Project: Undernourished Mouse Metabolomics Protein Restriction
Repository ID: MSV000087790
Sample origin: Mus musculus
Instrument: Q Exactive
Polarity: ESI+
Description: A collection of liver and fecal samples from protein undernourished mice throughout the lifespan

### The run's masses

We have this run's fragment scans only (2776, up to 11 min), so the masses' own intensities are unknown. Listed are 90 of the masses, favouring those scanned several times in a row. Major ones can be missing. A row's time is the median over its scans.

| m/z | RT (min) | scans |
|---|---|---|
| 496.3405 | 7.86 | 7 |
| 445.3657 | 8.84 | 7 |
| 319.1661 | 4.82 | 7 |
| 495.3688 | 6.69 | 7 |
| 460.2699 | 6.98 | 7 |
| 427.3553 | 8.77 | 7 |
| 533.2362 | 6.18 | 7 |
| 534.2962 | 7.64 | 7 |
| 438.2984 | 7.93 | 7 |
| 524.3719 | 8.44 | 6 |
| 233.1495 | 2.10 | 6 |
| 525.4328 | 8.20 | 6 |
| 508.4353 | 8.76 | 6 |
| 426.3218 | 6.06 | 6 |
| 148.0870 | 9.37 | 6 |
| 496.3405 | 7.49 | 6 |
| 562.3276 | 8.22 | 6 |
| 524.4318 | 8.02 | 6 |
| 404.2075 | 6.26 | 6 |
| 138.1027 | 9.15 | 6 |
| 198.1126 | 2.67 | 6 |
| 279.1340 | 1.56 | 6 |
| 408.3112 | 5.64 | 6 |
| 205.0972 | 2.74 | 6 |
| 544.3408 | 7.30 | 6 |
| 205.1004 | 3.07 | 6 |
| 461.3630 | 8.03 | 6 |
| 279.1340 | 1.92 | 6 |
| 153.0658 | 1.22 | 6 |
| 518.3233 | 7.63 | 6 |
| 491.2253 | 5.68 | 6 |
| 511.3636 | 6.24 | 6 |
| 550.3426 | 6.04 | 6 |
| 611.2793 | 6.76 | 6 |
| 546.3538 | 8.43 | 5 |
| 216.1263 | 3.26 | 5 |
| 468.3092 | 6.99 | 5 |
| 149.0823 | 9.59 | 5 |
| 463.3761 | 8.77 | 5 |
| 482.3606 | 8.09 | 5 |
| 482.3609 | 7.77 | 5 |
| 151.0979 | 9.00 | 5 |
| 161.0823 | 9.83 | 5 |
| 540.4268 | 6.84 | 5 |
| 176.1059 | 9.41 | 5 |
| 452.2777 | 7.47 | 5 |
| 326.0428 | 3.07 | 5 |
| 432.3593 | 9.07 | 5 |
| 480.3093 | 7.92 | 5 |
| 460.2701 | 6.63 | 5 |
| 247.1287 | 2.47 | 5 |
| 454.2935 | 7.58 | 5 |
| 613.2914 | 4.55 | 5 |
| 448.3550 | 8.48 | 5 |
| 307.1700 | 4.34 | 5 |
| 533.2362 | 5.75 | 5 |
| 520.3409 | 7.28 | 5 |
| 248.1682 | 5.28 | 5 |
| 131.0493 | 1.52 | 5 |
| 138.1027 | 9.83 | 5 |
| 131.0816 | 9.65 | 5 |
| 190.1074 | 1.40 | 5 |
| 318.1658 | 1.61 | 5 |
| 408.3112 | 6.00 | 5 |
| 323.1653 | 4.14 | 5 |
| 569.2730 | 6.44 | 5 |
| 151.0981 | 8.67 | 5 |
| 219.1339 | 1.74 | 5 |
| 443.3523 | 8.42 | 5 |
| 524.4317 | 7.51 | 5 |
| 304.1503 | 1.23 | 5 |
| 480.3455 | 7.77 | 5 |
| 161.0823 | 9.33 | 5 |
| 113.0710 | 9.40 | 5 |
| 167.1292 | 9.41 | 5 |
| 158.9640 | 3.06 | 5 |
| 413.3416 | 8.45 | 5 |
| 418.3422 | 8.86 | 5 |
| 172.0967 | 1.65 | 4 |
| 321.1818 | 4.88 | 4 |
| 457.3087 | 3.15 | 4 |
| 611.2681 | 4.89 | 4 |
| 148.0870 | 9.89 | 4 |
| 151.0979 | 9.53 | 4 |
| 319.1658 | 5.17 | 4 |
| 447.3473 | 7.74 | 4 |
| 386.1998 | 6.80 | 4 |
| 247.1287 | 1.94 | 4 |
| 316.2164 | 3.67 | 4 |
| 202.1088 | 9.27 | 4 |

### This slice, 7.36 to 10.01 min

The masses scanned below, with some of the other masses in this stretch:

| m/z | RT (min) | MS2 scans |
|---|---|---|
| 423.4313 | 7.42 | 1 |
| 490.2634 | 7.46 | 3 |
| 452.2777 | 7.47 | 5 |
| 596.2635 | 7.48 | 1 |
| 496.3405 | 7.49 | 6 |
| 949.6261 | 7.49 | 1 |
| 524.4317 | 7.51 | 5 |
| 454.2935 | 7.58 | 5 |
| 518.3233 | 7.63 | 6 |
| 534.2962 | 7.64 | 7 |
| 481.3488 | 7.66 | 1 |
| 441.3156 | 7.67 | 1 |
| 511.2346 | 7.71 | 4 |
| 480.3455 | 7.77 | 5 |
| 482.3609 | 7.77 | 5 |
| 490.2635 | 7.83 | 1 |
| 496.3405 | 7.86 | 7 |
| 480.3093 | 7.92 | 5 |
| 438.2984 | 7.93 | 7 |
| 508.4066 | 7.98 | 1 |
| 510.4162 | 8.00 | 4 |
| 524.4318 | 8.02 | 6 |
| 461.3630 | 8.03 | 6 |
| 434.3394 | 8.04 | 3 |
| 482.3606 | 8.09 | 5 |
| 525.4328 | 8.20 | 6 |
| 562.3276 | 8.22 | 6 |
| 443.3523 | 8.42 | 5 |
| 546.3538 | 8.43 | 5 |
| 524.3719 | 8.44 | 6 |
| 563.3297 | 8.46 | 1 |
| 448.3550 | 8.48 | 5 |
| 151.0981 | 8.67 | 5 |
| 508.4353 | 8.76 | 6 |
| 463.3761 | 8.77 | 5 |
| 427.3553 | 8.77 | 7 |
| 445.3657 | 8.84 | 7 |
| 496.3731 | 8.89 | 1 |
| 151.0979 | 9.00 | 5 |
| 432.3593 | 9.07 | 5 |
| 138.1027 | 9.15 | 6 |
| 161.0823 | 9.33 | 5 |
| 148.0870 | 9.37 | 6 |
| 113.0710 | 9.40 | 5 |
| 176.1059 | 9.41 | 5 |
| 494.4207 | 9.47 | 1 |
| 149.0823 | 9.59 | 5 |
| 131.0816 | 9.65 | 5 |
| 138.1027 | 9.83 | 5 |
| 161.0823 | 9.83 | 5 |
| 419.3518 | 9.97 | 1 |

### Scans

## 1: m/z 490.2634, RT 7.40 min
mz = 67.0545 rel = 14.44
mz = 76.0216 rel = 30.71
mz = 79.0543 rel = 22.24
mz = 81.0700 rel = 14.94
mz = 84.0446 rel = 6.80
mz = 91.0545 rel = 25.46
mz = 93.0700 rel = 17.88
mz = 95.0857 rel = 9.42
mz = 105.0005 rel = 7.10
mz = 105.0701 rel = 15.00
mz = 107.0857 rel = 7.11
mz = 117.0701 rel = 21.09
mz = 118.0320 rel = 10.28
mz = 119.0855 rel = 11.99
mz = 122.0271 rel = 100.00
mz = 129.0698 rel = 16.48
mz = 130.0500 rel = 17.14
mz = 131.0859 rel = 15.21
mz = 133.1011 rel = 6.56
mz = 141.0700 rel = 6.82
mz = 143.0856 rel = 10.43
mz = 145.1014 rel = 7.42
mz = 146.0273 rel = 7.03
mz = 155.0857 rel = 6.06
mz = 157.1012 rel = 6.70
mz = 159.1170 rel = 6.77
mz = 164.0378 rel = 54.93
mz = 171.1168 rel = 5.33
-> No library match. Candidate ion formulas, none certain: C27H40NO5S+, score 0.66. Assuming C27H40NO5S+: fragment formulas: 164.0378 C5H10NO3S+, 122.0271 C3H8NO2S+, 91.0545 C7H7+, 76.0216 C2H6NS+.

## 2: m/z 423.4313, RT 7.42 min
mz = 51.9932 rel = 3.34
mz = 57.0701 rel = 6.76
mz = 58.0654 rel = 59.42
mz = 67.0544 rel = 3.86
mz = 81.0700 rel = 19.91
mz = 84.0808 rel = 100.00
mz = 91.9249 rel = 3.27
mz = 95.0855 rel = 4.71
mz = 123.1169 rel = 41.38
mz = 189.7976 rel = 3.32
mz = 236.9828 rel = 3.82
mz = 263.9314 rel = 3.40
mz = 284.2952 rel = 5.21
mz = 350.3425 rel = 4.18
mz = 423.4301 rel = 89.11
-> Peaks explained: 284.2952 C18H38NO+, 123.1169 C9H15+, 84.0808 C5H10N+, 81.0700 C6H9+, 58.0654 C3H8N+, 57.0701 C4H9+. [M+H]+ of C27H54N2O; probably N-(2,2,6,6-tetramethylpiperidin-4-yl)octadecanamide, CCCCCCCCCCCCCCCCCC(=O)NC1CC(C)(C)NC(C)(C)C1 or a near isomer. (p = 0.78) Class: Fatty Acyls.

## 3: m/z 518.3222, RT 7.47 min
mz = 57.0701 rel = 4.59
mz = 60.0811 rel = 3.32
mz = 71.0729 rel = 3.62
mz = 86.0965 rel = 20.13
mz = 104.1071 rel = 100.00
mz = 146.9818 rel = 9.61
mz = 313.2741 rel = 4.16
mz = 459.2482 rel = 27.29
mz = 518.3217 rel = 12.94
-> The precursor loses C3H9N (trimethylamine) to 459.2482. Diagnostic: 104.1071 choline. Lipid LPC 16:0 (C24H50NO7P, [M+Na]+), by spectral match. Belongs to lysophosphatidylcholine.

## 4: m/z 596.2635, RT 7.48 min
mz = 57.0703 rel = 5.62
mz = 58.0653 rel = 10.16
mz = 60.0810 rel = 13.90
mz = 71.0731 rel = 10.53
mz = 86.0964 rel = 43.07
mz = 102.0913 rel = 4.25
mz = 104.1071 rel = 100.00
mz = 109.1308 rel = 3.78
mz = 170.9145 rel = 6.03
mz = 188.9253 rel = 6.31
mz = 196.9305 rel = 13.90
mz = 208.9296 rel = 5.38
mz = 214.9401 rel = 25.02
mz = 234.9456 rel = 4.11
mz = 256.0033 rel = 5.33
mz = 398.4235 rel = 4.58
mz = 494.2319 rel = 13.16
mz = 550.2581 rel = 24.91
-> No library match. Formula: undetermined. Losses from the precursor: CH2O2 to 550.2581. Low-mass fragments fit 104.1071 C5H14NO+, 86.0964 C5H12N+, 60.0810 C3H10N+, 58.0653 C3H8N+, 57.0703 C4H9+. Possible markers: 104.1071 (choline), 86.0964 (leucine or isoleucine immonium).

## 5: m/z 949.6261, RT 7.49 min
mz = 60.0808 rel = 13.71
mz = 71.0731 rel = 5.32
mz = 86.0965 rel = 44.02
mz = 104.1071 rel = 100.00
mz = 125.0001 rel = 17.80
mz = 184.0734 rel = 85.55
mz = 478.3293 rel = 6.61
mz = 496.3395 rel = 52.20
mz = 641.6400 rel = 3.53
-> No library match. Formula: undetermined. Low-mass fragments fit 104.1071 C5H14NO+, 86.0965 C5H12N+, 60.0808 C3H10N+. Possible markers: 104.1071 (choline).

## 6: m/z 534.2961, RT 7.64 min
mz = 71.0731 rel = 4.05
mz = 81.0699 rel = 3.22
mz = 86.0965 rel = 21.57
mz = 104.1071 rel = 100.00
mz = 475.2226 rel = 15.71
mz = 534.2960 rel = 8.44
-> Appears at about the same time as scan 3, and together they fit one molecule, C24H50NO7P, as [M+Na]+ there and [M+K]+ here. Peaks explained: 475.2226 C21H41KO7P+, 104.1071 C5H14NO+, 86.0965 C5H12N+. Likely the lipid LPC 16:0 (C24H50NO7P, [M+K]+). (p = 0.81)

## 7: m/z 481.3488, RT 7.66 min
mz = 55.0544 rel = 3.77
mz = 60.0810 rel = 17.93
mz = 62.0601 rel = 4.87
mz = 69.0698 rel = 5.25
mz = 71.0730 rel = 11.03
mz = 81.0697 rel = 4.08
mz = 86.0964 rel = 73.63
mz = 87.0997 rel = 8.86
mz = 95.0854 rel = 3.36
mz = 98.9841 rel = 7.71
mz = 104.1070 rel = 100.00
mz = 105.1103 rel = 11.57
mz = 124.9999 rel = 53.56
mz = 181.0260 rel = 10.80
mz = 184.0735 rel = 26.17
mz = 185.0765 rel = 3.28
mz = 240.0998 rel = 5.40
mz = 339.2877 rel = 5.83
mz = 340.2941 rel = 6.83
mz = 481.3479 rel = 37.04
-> Likely the lipid LPC O-16:1 (C24H50NO6P, [M+H]+). The selected precursor is its M+1 isotope peak. (p = 0.82)

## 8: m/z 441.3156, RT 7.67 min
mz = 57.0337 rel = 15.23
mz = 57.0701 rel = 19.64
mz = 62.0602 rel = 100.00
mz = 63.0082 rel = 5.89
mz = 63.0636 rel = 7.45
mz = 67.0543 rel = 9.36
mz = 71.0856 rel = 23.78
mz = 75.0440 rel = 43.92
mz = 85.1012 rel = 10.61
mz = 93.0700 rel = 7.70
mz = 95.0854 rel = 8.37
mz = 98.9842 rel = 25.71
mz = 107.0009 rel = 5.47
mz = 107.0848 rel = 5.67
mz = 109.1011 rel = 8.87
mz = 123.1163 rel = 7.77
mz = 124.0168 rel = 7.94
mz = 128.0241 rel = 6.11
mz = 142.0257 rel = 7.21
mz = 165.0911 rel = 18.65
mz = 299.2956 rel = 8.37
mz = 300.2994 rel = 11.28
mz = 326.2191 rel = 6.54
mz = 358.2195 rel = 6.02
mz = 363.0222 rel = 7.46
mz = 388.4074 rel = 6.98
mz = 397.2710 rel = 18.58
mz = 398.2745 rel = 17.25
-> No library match. Formula: undetermined. Low-mass fragments fit 75.0440 C3H7O2+, 71.0856 C5H11+, 62.0602 C2H8NO+, 57.0701 C4H9+, 57.0337 C3H5O+.

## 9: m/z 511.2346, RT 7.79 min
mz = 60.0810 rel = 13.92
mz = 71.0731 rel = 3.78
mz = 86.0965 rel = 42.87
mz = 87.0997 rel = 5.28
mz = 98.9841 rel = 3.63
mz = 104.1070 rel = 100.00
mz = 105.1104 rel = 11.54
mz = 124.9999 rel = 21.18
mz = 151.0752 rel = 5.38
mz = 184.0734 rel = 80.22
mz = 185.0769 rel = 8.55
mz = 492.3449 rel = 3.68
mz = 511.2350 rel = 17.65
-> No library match. Formula: undetermined. Low-mass fragments fit 104.1070 C5H14NO+, 86.0965 C5H12N+, 60.0810 C3H10N+. Possible markers: 104.1070 (choline).

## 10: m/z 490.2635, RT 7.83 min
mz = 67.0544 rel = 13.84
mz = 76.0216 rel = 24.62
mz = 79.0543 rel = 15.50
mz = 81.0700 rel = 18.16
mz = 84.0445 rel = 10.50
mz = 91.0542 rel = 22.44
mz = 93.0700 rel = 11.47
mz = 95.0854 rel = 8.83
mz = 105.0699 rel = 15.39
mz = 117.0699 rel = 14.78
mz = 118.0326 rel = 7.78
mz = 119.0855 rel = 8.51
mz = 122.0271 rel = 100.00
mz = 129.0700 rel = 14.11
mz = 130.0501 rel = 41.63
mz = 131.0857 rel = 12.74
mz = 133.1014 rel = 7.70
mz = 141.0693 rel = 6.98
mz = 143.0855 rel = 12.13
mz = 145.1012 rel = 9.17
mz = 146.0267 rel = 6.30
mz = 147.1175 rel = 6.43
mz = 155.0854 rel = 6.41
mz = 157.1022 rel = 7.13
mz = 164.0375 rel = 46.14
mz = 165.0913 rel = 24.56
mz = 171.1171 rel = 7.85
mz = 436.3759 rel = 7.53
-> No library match. Candidate ion formulas, none certain: C27H40NO5S+, score 0.40. Low-mass fragments fit 130.0501 C5H8NO3+, 105.0699 C8H9+, 91.0542 C7H7+, 81.0700 C6H9+, 79.0543 C6H7+. Possible markers: 91.0542 (benzyl or tropylium).

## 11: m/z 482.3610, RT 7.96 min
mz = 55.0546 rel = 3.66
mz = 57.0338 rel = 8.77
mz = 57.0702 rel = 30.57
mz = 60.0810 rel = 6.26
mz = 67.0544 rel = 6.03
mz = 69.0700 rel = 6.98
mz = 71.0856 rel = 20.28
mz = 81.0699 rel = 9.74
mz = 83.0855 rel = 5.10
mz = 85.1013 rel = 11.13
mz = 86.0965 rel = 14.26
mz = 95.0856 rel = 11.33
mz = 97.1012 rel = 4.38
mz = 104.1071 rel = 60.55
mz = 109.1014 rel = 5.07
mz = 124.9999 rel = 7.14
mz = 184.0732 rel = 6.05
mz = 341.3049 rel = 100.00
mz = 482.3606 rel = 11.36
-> Assigned product ions: 341.3049 C21H41O3+, 104.1071 C5H14NO+, 95.0856 C7H11+, 86.0965 C5H12N+, 71.0856 C5H11+, 57.0702 C4H9+. A weak lead: LPC O-16:0, C24H52NO6P, [M+H]+. (p = 0.62)

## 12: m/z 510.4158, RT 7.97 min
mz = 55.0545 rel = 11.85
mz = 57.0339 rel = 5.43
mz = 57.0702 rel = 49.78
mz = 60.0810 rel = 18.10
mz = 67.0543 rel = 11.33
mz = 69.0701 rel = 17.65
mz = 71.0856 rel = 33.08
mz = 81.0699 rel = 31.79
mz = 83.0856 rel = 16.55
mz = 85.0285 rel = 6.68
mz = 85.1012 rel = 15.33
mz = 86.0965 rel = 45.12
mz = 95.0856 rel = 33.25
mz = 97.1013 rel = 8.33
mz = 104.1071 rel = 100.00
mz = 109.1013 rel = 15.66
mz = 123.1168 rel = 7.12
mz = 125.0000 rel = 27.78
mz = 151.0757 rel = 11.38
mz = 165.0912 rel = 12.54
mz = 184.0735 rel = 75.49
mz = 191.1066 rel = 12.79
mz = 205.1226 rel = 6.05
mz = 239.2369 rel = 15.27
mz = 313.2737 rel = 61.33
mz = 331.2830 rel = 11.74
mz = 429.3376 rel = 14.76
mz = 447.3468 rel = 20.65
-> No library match. Formula: undetermined. Low-mass fragments fit 104.1071 C5H14NO+, 95.0856 C7H11+, 86.0965 C5H12N+, 71.0856 C5H11+, 57.0702 C4H9+. Possible markers: 104.1071 (choline).

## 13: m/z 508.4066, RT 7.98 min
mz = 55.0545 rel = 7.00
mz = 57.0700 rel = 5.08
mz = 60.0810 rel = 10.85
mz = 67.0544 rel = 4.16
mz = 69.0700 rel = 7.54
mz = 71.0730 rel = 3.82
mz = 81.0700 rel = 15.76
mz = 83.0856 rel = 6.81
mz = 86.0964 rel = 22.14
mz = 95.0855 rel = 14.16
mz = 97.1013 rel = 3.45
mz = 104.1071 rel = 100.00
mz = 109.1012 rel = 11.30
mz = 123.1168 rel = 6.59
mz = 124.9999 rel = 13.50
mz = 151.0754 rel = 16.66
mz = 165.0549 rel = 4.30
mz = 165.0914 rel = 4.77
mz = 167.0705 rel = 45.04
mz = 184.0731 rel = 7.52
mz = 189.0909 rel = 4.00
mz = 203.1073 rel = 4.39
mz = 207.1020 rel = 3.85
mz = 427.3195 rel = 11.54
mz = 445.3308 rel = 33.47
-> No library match. Formula: undetermined. Low-mass fragments fit 109.1012 C8H13+, 104.1071 C5H14NO+, 95.0855 C7H11+, 86.0964 C5H12N+, 81.0700 C6H9+. Possible markers: 104.1071 (choline).

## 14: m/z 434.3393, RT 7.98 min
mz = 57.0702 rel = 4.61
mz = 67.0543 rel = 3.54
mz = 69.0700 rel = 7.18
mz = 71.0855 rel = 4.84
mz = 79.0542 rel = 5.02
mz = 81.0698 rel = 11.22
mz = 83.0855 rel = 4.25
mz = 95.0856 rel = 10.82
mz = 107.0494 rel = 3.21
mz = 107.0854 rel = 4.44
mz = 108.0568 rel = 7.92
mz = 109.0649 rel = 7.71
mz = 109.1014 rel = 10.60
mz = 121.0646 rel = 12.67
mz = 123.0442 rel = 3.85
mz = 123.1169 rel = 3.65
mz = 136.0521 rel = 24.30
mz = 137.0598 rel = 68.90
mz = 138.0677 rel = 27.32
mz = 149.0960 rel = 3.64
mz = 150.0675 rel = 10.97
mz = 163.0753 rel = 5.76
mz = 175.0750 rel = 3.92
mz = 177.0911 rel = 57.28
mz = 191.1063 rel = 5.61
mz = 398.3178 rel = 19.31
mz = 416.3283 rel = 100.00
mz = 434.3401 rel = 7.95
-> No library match. Candidate ion formulas, none certain: C25H44N3O3+, score 0.74. Top candidate: [M+H]+ of C25H43N3O3. Assuming C25H44N3O3+: assigned product ions: 416.3283 C25H42N3O2+, 398.3178 C25H40N3O+, 177.0911 C11H13O2+, 137.0598 C8H9O2+, 121.0646 C8H9O+, 81.0698 C6H9+. Losses from the precursor: H2O to 416.3283, 2 H2O to 398.3178.

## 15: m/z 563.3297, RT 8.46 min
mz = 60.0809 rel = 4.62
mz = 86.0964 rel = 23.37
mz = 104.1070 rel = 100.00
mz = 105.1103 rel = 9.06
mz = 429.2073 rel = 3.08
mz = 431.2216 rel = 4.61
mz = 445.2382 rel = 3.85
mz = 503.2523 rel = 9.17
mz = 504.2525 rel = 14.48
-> Likely the lipid LPC 18:0 (C26H54NO7P, [M+K]+). The selected precursor is its M+1 isotope peak. (p = 0.75)

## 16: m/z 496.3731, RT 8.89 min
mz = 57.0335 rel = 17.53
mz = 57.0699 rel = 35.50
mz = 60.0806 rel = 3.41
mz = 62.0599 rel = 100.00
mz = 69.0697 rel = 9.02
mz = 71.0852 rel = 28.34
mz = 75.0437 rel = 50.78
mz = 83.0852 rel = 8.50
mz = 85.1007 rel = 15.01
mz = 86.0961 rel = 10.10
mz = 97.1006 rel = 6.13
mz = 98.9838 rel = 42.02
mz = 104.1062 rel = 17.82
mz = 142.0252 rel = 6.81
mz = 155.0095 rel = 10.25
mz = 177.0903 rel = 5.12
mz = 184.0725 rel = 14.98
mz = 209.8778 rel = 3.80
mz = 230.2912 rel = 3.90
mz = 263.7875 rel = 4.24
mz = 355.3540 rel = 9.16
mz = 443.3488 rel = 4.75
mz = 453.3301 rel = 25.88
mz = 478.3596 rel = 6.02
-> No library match. Formula: undetermined. Low-mass fragments fit 75.0437 C3H7O2+, 71.0852 C5H11+, 62.0599 C2H8NO+, 57.0699 C4H9+, 57.0335 C3H5O+.

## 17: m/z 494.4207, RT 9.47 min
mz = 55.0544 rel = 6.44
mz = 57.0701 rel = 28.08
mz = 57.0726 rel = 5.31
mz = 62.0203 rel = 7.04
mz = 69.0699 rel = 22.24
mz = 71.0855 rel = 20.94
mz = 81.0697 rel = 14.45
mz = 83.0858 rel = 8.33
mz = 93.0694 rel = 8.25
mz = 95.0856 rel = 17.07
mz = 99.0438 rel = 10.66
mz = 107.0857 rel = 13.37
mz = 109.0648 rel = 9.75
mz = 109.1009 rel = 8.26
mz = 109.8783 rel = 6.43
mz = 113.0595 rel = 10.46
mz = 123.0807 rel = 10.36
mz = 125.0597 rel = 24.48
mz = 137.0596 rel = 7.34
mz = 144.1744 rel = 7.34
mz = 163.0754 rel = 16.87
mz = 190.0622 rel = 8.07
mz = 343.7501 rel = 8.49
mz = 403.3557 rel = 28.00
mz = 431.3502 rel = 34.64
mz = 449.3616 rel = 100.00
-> Assigned product ions: 449.3616 C28H49O4+, 431.3502 C28H47O3+. Best ion formula, uncertain: C30H56NO4+. (p = 0.88)

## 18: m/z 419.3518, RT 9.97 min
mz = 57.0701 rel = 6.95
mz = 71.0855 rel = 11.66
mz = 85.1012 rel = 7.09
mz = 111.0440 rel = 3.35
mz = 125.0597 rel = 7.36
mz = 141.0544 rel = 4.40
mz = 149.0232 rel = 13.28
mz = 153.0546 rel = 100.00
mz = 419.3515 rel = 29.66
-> Ion C27H47O3+, likely [M+H]+ of C27H46O3; structure open. (p = 0.87).
Chance of each structure for C27H46O3 [M+H]+: CCCCCCCCCCCCCCCCCCCCC1=CC(=O)C=C(OC)C1=O (in silico), p=0.08; COc1c(O)cc(O)cc1CCC(C)CCCC(C)CCCC(C)CCC=C(C)C, p=0.04; something else, p=0.88

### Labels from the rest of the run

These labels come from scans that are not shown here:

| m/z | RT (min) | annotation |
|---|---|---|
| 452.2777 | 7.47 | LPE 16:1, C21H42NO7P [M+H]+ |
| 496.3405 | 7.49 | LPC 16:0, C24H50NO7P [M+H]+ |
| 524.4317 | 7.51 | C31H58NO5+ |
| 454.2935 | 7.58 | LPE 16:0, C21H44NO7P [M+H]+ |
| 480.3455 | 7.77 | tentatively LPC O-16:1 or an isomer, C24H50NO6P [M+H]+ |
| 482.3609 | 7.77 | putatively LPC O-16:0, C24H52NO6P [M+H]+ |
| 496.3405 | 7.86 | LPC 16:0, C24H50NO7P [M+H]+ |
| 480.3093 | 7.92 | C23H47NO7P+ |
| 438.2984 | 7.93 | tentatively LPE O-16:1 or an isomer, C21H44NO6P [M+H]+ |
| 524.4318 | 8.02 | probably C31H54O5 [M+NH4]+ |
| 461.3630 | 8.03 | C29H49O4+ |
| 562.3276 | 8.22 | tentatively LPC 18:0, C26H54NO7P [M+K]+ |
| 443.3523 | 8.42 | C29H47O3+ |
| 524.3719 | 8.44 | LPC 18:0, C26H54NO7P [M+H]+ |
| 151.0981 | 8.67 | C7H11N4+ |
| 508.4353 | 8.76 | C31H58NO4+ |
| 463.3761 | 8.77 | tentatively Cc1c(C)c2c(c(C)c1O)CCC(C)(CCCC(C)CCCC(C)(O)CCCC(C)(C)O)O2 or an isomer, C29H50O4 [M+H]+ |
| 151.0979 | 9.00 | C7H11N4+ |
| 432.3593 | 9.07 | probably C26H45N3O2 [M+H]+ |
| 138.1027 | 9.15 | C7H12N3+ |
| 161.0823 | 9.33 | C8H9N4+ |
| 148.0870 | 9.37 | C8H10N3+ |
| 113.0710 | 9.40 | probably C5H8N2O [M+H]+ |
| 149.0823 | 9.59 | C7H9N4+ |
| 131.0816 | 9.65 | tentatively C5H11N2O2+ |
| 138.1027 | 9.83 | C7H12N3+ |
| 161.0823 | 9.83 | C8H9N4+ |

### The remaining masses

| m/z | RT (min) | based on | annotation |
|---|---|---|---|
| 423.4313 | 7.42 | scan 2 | likely N-(2,2,6,6-tetramethylpiperidin-4-yl)octadecanamide or an isomer, C27H54N2O [M+H]+, usually a lab contaminant |
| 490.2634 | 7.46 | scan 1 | no label |
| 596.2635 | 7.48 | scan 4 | no label |
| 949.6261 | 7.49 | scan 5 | no label |
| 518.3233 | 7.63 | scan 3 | putatively LPC 16:0, C24H50NO7P [M+Na]+ |
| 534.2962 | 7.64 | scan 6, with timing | probably [M+K]+ of the molecule that gives 518.3233 (putatively LPC 16:0) |
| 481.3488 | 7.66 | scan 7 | perhaps an isotope peak of C24H51NO6P+ |
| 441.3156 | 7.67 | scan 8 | no label |
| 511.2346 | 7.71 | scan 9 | no label |
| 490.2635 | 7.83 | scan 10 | no label |
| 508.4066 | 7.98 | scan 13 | no label |
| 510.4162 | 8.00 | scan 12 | no label |
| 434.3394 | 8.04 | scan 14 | no label |
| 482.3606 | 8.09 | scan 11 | tentatively LPC O-16:0, C24H52NO6P [M+H]+ |
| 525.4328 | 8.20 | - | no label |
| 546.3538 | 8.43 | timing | probably [M+Na]+ of the molecule that gives 524.3719 (LPC 18:0) |
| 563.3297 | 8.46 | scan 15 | perhaps an isotope peak of C26H54KNO7P+ |
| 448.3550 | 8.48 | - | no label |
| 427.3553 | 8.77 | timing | probably [M+H-2H2O]+ of the molecule that gives 463.3761 (C29H50O4) |
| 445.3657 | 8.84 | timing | probably [M+H-H2O]+ of the molecule that gives 463.3761 (C29H50O4) |
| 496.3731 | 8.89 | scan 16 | no label |
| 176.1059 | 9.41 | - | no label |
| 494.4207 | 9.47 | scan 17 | tentatively C30H56NO4+ |
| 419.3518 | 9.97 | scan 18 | probably C27H46O3 [M+H]+ |

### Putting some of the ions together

- At 7.63 min, 2 masses probably come from one molecule, putatively LPC 16:0 (C24H50NO7P): 518.3233 [M+Na]+ and 534.2962 [M+K]+.
- At 8.44 min, 2 masses probably come from one molecule, LPC 18:0 (C26H54NO7P): 524.3719 [M+H]+ and 546.3538 [M+Na]+.
- At 8.77 min, 3 masses probably come from one molecule, tentatively Cc1c(C)c2c(c(C)c1O)CCC(C)(CCCC(C)CCCC(C)(O)CCCC(C)(C)O)O2 or an isomer (C29H50O4): 463.3761 [M+H]+, 445.3657 [M+H-H2O]+ and 427.3553 [M+H-2H2O]+.